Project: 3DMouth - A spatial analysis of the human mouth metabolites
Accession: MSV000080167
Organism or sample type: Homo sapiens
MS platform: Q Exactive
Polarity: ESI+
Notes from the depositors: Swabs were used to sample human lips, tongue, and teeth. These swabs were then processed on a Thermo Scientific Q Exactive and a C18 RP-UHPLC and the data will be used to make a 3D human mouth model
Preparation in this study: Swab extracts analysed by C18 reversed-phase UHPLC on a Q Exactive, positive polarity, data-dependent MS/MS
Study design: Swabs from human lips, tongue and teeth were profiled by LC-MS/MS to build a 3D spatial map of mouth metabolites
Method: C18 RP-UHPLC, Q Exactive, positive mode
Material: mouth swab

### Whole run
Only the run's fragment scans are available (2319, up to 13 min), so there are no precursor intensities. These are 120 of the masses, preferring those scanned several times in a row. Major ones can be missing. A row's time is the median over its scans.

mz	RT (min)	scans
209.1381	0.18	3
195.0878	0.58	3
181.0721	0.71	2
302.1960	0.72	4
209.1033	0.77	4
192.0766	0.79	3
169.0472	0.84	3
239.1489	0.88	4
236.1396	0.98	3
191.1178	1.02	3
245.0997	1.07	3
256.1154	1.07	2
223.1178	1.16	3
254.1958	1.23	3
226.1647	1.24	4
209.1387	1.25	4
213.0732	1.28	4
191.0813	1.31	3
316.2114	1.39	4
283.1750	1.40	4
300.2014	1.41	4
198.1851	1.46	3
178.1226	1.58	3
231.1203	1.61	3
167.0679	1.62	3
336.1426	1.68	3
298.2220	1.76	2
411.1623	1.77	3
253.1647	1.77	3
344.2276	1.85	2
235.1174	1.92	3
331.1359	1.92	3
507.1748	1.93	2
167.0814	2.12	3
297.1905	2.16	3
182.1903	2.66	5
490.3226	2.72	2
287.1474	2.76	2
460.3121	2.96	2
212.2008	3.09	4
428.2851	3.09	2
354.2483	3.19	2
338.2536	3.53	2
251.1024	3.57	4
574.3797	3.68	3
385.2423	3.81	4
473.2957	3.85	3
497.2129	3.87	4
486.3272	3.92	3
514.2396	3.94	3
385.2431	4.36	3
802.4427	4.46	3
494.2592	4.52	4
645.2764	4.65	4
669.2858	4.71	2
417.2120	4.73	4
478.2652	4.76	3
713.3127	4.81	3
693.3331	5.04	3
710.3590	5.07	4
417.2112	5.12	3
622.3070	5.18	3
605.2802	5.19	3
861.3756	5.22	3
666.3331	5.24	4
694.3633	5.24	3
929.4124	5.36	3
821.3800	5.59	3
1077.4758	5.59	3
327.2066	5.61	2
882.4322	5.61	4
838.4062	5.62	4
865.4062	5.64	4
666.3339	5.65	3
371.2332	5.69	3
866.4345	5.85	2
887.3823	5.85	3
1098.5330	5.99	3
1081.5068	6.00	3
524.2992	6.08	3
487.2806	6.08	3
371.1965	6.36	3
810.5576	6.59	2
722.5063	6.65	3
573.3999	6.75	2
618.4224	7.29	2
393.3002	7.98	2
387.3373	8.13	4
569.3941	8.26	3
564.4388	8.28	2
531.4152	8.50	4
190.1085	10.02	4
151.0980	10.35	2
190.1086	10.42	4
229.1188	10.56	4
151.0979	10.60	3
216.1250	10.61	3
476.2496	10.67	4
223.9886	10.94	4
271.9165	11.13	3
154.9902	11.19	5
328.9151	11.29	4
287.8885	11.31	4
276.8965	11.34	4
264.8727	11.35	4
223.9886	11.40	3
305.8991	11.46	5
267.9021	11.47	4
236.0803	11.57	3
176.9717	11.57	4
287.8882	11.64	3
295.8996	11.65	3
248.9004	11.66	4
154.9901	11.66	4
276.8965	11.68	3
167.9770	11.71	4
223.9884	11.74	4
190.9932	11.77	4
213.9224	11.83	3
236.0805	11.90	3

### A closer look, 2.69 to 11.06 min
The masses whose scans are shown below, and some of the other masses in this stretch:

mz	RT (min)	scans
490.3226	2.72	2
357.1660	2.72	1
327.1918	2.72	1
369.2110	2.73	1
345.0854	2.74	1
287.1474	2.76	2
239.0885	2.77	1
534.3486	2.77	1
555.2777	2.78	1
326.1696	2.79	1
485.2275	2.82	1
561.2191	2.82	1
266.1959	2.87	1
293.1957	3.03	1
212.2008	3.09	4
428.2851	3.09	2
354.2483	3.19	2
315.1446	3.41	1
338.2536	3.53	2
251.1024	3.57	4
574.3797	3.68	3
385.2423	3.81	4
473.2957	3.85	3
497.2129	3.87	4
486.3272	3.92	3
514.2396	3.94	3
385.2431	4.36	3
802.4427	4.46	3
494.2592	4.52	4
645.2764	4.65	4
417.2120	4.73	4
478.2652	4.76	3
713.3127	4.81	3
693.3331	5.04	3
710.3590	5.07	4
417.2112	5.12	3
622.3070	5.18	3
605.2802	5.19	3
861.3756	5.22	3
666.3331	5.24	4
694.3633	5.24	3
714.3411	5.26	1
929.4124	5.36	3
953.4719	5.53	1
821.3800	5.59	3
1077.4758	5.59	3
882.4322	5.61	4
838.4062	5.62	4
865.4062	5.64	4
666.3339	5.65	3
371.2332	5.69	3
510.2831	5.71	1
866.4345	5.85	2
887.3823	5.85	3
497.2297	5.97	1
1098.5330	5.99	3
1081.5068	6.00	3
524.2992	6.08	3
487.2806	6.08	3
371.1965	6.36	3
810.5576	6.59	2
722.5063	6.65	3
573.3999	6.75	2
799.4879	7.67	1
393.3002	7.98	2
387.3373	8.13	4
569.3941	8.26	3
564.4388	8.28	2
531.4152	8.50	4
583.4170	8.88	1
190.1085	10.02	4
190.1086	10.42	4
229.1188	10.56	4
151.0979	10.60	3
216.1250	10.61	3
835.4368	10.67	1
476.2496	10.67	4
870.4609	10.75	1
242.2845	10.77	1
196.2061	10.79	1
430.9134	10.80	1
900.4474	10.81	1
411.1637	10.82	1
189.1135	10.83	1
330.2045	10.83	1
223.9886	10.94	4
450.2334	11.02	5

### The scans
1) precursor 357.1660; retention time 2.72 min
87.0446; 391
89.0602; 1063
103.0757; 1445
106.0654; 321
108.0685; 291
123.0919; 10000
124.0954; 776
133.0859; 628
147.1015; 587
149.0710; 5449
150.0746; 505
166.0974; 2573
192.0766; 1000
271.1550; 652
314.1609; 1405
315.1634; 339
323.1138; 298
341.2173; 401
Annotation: Best ion formula, uncertain: C17H21N6O3+. Estimated probability 0.53.
Peak assignments: 314.1609 = C16H20N5O2+ loss of HNCO; 271.1550 = C15H19N4O+ loss of C2H2N2O2; 192.0766 = C9H10N3O2+; 166.0974 = C8H12N3O+; 149.0710 = C8H9N2O+; 147.1015 = C7H15O3+; 123.0919 = C7H11N2+; 103.0757 = C5H11O2+

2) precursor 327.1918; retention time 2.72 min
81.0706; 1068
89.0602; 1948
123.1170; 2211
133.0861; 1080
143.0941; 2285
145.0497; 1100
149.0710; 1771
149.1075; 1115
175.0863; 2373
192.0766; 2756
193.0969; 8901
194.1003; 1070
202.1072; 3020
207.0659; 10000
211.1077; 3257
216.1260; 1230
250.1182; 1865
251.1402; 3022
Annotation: Low-mass fragments fit 149.1075 C9H13N2+, 123.1170 C9H15+, 89.0602 C4H9O2+, 81.0706 C6H9+. Often a marker: 89.0602 (polyethylene glycol unit); isomers are possible. Ranked ion formulas (unconfirmed): C16H27N2O5+, score 0.18.

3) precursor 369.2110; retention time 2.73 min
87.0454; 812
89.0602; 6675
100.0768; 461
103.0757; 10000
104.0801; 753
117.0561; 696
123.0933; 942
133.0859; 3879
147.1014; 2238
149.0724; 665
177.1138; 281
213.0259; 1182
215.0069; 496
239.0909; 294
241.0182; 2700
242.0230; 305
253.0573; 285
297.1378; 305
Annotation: Best ion formula, uncertain: C16H33O9+. This ion alone may not settle the call. Estimated probability 0.83.
Peak assignments: 147.1014 = C7H15O3+; 103.0757 = C5H11O2+; 89.0602 = C4H9O2+

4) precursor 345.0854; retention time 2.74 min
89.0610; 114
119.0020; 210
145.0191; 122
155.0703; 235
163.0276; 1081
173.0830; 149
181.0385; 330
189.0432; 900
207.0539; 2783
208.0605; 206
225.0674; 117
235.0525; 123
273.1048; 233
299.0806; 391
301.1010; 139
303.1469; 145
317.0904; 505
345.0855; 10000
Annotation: Neutral losses: CO to 317.0904, CH2O2 to 299.0806.

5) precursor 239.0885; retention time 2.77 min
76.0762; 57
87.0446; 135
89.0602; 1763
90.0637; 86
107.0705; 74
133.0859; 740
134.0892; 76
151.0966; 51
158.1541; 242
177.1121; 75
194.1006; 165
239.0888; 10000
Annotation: Best ion formula, uncertain: C10H16NaO5+. This spectrum alone may not be enough to confirm it. Estimated probability 0.50.
Peak assignments: 239.0888 = C10H16NaO5+ precursor; 107.0705 = C4H11O3+; 89.0602 = C4H9O2+; 87.0446 = C4H7O2+

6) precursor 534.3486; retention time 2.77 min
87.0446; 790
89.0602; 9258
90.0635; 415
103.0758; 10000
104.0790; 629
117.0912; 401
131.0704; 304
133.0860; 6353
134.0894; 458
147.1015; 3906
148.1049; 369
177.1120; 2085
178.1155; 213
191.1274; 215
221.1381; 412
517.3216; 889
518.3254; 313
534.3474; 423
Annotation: [M+NH4]+ of C23H48O12, probably COCCOCCOCCOCCOCCOCCOCCOCCOCCOCCOCCO. Estimated probability 0.77.
Peak assignments: 534.3474 = C23H52NO12+ precursor; 517.3216 = C23H49O12+ loss of NH3; 221.1381 = C10H21O5+; 177.1120 = C8H17O4+; 147.1015 = C7H15O3+ (piece *CCOCCOCCOC); 117.0912 = C6H13O2+; 103.0758 = C5H11O2+ (piece *CCOCCOC); 89.0602 = C4H9O2+; 87.0446 = C4H7O2+
Possible structures for C23H48O12 [M+NH4]+ (probability): 77% COCCOCCOCCOCCOCCOCCOCCOCCOCCOCCOCCO; 23% none of these

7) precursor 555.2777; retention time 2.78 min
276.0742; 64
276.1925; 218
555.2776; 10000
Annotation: Comes out with scan 6, and the two masses fit one molecule, C23H48O12, as [M+NH4]+ there and [M+K]+ here. [M+K]+ of C23H48O12, probably COCCOCCOCCOCCOCCOCCOCCOCCOCCOCCOCCO. This ion alone may not settle the call. Estimated probability 0.72.

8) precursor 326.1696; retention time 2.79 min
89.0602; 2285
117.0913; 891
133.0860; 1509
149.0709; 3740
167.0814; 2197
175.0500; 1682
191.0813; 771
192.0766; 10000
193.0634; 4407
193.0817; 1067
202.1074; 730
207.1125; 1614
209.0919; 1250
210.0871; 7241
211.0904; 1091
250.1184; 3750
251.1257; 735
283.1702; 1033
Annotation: Best ion formula, uncertain: C15H24N3O5+. Estimated probability 0.65.
Peak assignments: 250.1184 = C12H16N3O3+ loss of C3H8O2; 210.0871 = C9H12N3O3+; 209.0919 = C10H13N2O3+; 207.1125 = C11H15N2O2+; 202.1074 = C9H16NO4+; 193.0634 = C12H7N3+•; 192.0766 = C9H10N3O2+; 191.0813 = C10H11N2O2+; 175.0500 = C9H7N2O2+; 167.0814 = C8H11N2O2+; 149.0709 = C8H9N2O+; 117.0913 = C6H13O2+; 89.0602 = C4H9O2+

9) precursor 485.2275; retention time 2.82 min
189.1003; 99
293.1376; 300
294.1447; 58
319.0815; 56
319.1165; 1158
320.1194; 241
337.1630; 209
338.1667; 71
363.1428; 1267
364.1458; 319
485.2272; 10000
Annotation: Ion C25H30N6NaO3+, likely [M+Na]+ of C25H30N6O3; structure open. Estimated probability 0.79.
Peak assignments: 485.2272 = C25H30N6NaO3+ precursor; 363.1428 = C18H20N4NaO3+; 337.1630 = C17H22N4NaO2+; 319.1165 = C16H16N4NaO2+; 319.0815 = C15H12N4NaO3+; 189.1003 = C9H14N2NaO+

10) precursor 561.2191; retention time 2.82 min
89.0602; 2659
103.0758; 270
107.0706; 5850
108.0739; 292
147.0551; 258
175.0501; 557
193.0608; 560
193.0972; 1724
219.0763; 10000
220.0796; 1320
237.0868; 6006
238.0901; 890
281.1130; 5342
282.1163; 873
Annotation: Possibly a dimer of the ion at 281.1130. Low-mass fragments fit 107.0706 C4H11O3+, 89.0602 C4H9O2+. Often a marker: 89.0602 (polyethylene glycol unit); isomers are possible. Ranked ion formulas (unconfirmed): C26H33N4O10+, score 0.10.

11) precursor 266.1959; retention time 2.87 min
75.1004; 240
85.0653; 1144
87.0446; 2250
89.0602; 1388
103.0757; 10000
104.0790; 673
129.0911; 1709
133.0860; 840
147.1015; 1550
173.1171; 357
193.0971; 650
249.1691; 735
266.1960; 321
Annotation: Best ion formula, uncertain: C12H28NO5+. Estimated probability 0.55.
Peak assignments: 266.1960 = C12H28NO5+ precursor; 249.1691 = C12H25O5+ loss of NH3; 147.1015 = C7H15O3+; 129.0911 = C7H13O2+; 103.0757 = C5H11O2+; 89.0602 = C4H9O2+; 87.0446 = C4H7O2+; 85.0653 = C5H9O+
Possible structures for C12H24O5 [M+NH4]+ (probability): 28% 3-[2-[2-[2-(2-methoxyethoxy)ethoxy]ethoxy]ethoxy]prop-1-ene, C=CCOCCOCCOCCOCCOC; 72% none of these

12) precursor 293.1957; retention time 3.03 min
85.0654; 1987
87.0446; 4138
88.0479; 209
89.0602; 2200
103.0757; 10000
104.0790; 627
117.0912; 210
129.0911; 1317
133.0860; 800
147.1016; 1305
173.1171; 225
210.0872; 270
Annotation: Ion C14H29O6+, likely [M+H]+ of C14H28O6; structure open. Estimated probability 0.84.
Peak assignments: 147.1016 = C7H15O3+; 129.0911 = C7H13O2+; 103.0757 = C5H11O2+; 89.0602 = C4H9O2+; 87.0446 = C4H7O2+; 85.0654 = C5H9O+
Possible structures for C14H28O6 [M+H]+ (probability): 47% C=CCOCCOCCOCCOCCOCCOC; 3% 2,12-dimethyl-1,4,7,10,13,16-hexaoxacyclooctadecane, CC1COCCOCCOCC(C)OCCOCCO1; 50% none of these

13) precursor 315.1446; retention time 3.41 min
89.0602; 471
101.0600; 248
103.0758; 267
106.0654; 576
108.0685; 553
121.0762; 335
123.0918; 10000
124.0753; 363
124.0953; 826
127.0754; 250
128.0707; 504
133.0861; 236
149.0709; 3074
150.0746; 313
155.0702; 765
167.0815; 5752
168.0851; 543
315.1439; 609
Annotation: Precursor ion composition C16H19N4O3+; no structure assigned.
Peak assignments: 315.1439 = C16H19N4O3+ precursor; 167.0815 = C8H11N2O2+; 149.0709 = C8H9N2O+; 128.0707 = C6H10NO2+; 123.0918 = C7H11N2+; 106.0654 = C7H8N+

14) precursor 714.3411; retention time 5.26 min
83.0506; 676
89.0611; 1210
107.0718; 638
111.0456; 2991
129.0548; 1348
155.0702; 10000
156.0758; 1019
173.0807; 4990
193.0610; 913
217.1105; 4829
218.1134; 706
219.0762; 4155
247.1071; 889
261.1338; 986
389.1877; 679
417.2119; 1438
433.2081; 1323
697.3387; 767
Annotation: Formula C38H44FN7O6 ([M+H]+), rings plus double bonds: 20. No structure assigned.
Peak assignments: 219.0762 = C11H11N2O3+; 217.1105 = C8H14FN4O2+; 193.0610 = C9H9N2O3+; 129.0548 = C6H9O3+; 111.0456 = C3H8FO3+

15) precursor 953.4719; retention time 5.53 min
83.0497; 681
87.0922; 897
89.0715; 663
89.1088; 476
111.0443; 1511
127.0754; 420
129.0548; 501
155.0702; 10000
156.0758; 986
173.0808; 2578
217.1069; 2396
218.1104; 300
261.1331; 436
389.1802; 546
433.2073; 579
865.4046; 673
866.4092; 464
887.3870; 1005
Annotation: Low-mass fragments fit 89.0715 C3H9N2O+, 87.0922 C4H11N2+, 83.0497 C5H7O+.

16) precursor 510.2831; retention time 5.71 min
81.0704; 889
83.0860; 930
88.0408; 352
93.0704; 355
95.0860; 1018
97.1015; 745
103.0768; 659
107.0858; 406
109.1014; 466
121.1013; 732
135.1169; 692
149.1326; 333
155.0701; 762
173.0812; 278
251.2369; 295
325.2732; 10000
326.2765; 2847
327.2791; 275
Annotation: Ion formula C23H45NO9P+; adduct and structure open. Estimated probability 0.94.
Peak assignments: 325.2732 = C20H37O3+; 135.1169 = C10H15+; 121.1013 = C9H13+; 109.1014 = C8H13+; 107.0858 = C8H11+; 97.1015 = C7H13+; 95.0860 = C7H11+; 83.0860 = C6H11+; 81.0704 = C6H9+

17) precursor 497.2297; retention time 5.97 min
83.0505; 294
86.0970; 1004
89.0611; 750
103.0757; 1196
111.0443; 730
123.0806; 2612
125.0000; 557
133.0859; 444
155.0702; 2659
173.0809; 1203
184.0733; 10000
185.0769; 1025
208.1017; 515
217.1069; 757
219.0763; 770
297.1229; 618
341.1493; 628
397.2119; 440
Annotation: Low-mass fragments fit 103.0757 C5H11O2+, 86.0970 C5H12N+.

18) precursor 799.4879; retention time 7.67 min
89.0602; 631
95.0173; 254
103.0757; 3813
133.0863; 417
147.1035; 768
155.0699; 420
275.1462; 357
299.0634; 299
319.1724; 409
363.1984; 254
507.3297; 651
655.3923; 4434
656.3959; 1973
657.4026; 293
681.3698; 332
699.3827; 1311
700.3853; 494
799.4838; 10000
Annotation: Low-mass fragments fit 103.0757 C5H11O2+, 89.0602 C4H9O2+.

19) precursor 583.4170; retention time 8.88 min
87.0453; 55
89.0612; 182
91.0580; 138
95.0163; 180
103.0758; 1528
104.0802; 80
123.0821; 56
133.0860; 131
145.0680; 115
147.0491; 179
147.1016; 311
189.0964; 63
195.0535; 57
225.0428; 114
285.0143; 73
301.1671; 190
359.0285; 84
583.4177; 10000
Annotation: Ion C31H60NaO8+, likely [M+Na]+ of C31H60O8; structure open. This ion alone may not settle the call. Estimated probability 0.91.
Peak assignments: 583.4177 = C31H60NaO8+ precursor; 147.1016 = C7H15O3+; 103.0758 = C5H11O2+

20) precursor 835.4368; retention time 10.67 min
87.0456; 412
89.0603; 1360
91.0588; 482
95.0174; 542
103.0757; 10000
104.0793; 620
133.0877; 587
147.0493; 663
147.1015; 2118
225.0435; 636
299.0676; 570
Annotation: Low-mass fragments fit 103.0757 C5H11O2+, 89.0603 C4H9O2+.

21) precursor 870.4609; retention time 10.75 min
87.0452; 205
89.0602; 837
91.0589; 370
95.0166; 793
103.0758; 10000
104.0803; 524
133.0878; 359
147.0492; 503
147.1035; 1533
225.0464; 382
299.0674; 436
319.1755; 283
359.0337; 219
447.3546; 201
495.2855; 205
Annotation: Low-mass fragments fit 103.0758 C5H11O2+, 89.0602 C4H9O2+.

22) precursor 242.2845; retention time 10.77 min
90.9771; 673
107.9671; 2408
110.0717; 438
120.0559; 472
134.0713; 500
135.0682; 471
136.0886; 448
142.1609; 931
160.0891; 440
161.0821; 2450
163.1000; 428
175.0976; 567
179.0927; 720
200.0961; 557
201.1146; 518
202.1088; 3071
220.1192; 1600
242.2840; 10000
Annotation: Best ion formula, uncertain: C16H36N+.

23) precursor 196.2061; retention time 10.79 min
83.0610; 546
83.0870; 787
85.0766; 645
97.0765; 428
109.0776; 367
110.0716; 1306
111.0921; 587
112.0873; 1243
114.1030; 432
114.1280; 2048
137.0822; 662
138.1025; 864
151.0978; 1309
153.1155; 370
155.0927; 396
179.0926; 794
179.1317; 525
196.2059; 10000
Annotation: [M+H]+ of C13H25N; probably N,N-Dicyclohexylmethylamine, CN(C1CCCCC1)C1CCCCC1 or a near isomer.

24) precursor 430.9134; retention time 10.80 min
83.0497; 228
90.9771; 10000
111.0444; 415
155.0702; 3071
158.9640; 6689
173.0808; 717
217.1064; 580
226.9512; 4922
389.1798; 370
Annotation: Reads as salt cluster ion. Estimated probability 0.84.

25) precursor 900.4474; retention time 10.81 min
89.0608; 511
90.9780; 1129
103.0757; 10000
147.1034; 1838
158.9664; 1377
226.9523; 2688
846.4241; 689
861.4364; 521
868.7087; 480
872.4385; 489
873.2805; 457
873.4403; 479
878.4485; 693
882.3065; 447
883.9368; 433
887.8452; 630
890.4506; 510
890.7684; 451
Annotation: Low-mass fragments fit 103.0757 C5H11O2+, 89.0608 C4H9O2+.

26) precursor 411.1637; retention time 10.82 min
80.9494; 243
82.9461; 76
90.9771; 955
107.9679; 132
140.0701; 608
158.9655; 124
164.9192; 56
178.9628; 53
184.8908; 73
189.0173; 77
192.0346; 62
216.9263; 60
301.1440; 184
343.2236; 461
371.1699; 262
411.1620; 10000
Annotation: Best ion formula, uncertain: C18H28NaO9+. This ion alone may not settle the call.

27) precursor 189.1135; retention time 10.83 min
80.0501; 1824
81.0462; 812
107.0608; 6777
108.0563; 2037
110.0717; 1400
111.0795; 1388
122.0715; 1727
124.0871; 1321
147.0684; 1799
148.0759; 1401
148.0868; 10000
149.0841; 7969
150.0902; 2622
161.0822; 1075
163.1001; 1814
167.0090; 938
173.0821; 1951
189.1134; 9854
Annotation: Best ion formula, uncertain: C10H13N4+. Estimated probability 0.88.
Peak assignments: 189.1134 = C10H13N4+ precursor; 173.0821 = C9H9N4+ loss of CH4; 161.0822 = C8H9N4+ loss of C2H4; 148.0868 = C8H10N3+ loss of C2H3N; 124.0871 = C6H10N3+ loss of C4H3N; 122.0715 = C6H8N3+ loss of C4H5N; 110.0717 = C5H8N3+ loss of C5H5N; 108.0563 = C5H6N3+ loss of C5H7N; 107.0608 = C6H7N2+ loss of C4H6N2; 80.0501 = C5H6N+

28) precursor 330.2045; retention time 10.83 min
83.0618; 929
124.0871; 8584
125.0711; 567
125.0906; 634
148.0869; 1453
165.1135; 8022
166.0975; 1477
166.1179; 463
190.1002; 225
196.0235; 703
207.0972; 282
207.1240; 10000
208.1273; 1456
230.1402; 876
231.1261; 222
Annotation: Low-mass fragments fit 166.0975 C8H12N3O+, 124.0871 C6H10N3+.

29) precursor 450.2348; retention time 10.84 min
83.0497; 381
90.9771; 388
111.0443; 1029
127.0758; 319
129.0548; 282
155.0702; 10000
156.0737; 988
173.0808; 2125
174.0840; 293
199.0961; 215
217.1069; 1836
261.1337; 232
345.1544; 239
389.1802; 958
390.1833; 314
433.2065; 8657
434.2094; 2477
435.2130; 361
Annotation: [M+NH4]+ of C20H32O10, probably 1,4,7,14,17,20-hexaoxacyclohexacosane-8,13,21,26-tetrone, O=C1CCCCC(=O)OCCOCCOC(=O)CCCCC(=O)OCCOCCO1. Estimated probability 0.74. Class: Carboxylic acids and derivatives.
Peak assignments: 433.2065 = C20H33O10+ loss of NH3; 389.1802 = C18H29O9+ loss of C2H7NO; 217.1069 = C10H17O5+; 173.0808 = C8H13O4+; 111.0443 = C6H7O2+
Possible structures for C20H32O10 [M+NH4]+ (probability): 74% 1,4,7,14,17,20-hexaoxacyclohexacosane-8,13,21,26-tetrone, O=C1CCCCC(=O)OCCOCCOC(=O)CCCCC(=O)OCCOCCO1; 26% none of these

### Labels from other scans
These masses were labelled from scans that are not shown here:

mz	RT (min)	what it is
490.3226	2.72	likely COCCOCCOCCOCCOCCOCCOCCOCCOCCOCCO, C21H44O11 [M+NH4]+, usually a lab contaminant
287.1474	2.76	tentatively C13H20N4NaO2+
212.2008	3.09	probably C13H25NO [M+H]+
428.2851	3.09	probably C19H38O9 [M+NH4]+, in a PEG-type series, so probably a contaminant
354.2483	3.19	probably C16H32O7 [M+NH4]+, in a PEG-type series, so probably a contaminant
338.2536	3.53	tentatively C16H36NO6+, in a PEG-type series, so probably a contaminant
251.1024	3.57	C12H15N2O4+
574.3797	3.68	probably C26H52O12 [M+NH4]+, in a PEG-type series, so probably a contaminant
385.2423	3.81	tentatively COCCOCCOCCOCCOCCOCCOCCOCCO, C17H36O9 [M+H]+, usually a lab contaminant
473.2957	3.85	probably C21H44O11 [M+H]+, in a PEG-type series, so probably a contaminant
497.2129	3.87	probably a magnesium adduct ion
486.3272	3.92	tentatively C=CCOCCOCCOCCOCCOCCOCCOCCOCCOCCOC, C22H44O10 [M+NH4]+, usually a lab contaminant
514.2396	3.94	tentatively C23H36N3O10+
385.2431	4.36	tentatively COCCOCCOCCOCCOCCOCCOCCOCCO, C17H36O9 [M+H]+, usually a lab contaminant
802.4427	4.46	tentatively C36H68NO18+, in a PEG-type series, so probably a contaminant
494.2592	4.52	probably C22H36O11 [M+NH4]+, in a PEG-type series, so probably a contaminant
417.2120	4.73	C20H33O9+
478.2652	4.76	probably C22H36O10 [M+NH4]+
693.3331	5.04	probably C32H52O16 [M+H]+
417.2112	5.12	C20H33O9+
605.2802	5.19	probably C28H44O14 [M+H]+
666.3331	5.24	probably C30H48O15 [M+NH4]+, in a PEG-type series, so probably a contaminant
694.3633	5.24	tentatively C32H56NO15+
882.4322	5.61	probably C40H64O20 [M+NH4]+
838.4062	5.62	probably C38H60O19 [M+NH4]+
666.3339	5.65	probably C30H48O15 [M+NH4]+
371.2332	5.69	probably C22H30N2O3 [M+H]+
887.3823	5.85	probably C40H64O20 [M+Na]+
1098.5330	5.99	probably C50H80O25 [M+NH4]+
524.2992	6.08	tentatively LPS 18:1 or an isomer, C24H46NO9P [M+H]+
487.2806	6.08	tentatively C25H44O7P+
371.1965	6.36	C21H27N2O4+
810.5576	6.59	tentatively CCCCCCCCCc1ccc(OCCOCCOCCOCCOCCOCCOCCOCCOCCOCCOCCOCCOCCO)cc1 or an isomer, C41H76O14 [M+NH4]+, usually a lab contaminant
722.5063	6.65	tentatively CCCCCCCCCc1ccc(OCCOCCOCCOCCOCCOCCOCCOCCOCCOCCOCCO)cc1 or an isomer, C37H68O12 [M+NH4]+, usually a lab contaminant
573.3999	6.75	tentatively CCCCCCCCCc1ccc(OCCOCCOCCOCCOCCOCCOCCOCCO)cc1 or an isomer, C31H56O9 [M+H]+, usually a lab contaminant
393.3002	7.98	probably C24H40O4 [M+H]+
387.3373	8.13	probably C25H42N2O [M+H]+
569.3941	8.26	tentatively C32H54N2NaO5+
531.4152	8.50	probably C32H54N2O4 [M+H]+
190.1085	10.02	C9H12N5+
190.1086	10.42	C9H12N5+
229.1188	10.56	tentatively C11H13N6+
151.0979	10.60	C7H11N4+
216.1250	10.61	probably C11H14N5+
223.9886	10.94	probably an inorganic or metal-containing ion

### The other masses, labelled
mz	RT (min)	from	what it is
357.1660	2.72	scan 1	tentatively C17H21N6O3+
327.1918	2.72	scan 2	unassigned
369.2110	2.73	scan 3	tentatively C16H33O9+
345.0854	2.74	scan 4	unassigned
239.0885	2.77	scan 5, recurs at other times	tentatively C10H16NaO5+ (perhaps background, or a peak's tail)
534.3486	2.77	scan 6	likely COCCOCCOCCOCCOCCOCCOCCOCCOCCOCCOCCO, C23H48O12 [M+NH4]+, usually a lab contaminant
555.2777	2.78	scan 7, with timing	probably [M+K]+ of the molecule that gives 534.3486 (likely COCCOCCOCCOCCOCCOCCOCCOCCOCCOCCOCCO), usually a lab contaminant
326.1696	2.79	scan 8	tentatively C15H24N3O5+
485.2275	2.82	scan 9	probably C25H30N6O3 [M+Na]+
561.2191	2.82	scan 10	unassigned
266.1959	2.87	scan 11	tentatively C12H28NO5+, in a PEG-type series, so probably a contaminant
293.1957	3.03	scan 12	probably C14H28O6 [M+H]+, in a PEG-type series, so probably a contaminant
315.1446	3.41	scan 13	C16H19N4O3+
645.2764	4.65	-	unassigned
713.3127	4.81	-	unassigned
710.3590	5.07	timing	probably [M+NH4]+ of the molecule that gives 693.3331 (C32H52O16)
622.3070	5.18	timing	probably [M+NH4]+ of the molecule that gives 605.2802 (C28H44O14)
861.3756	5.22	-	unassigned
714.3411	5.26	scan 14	probably C38H44FN7O6 [M+H]+
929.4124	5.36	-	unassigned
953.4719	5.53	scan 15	unassigned
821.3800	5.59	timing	probably [M+H]+ of the molecule that gives 838.4062 (C38H60O19)
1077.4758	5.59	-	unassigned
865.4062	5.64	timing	probably [M+H]+ of the molecule that gives 882.4322 (C40H64O20)
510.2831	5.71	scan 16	C23H45NO9P+
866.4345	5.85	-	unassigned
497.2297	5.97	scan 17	unassigned
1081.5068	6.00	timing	probably [M+H]+ of the molecule that gives 1098.5330 (C50H80O25)
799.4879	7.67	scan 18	unassigned
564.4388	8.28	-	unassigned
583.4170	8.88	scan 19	probably C31H60O8 [M+Na]+
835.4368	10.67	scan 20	unassigned
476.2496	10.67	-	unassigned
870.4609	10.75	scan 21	unassigned
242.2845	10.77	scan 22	tentatively C16H36N+
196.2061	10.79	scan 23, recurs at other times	likely N,N-Dicyclohexylmethylamine or an isomer, C13H25N [M+H]+, usually a lab contaminant (perhaps background, or a peak's tail)
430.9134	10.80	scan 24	probably a salt cluster ion
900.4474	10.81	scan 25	unassigned
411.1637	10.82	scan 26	tentatively C18H28NaO9+
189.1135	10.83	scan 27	tentatively C10H13N4+
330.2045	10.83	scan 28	unassigned
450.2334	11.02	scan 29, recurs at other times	likely 1,4,7,14,17,20-hexaoxacyclohexacosane-8,13,21,26-tetrone, C20H32O10 [M+NH4]+, usually a lab contaminant (perhaps background, or a peak's tail)

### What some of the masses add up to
- At 2.77 min, 2 masses probably come from one molecule, likely COCCOCCOCCOCCOCCOCCOCCOCCOCCOCCOCCO (C23H48O12), usually a lab contaminant: 534.3486 [M+NH4]+ and 555.2777 [M+K]+.
- At 5.04 min, 2 masses probably come from one molecule, C32H52O16: 693.3331 [M+H]+ and 710.3590 [M+NH4]+.
- At 5.19 min, 2 masses probably come from one molecule, C28H44O14: 605.2802 [M+H]+ and 622.3070 [M+NH4]+.
- At 5.61 min, 2 masses probably come from one molecule, C40H64O20: 882.4322 [M+NH4]+ and 865.4062 [M+H]+.
- At 5.62 min, 2 masses probably come from one molecule, C38H60O19: 838.4062 [M+NH4]+ and 821.3800 [M+H]+.
- At 5.99 min, 2 masses probably come from one molecule, C50H80O25: 1098.5330 [M+NH4]+ and 1081.5068 [M+H]+.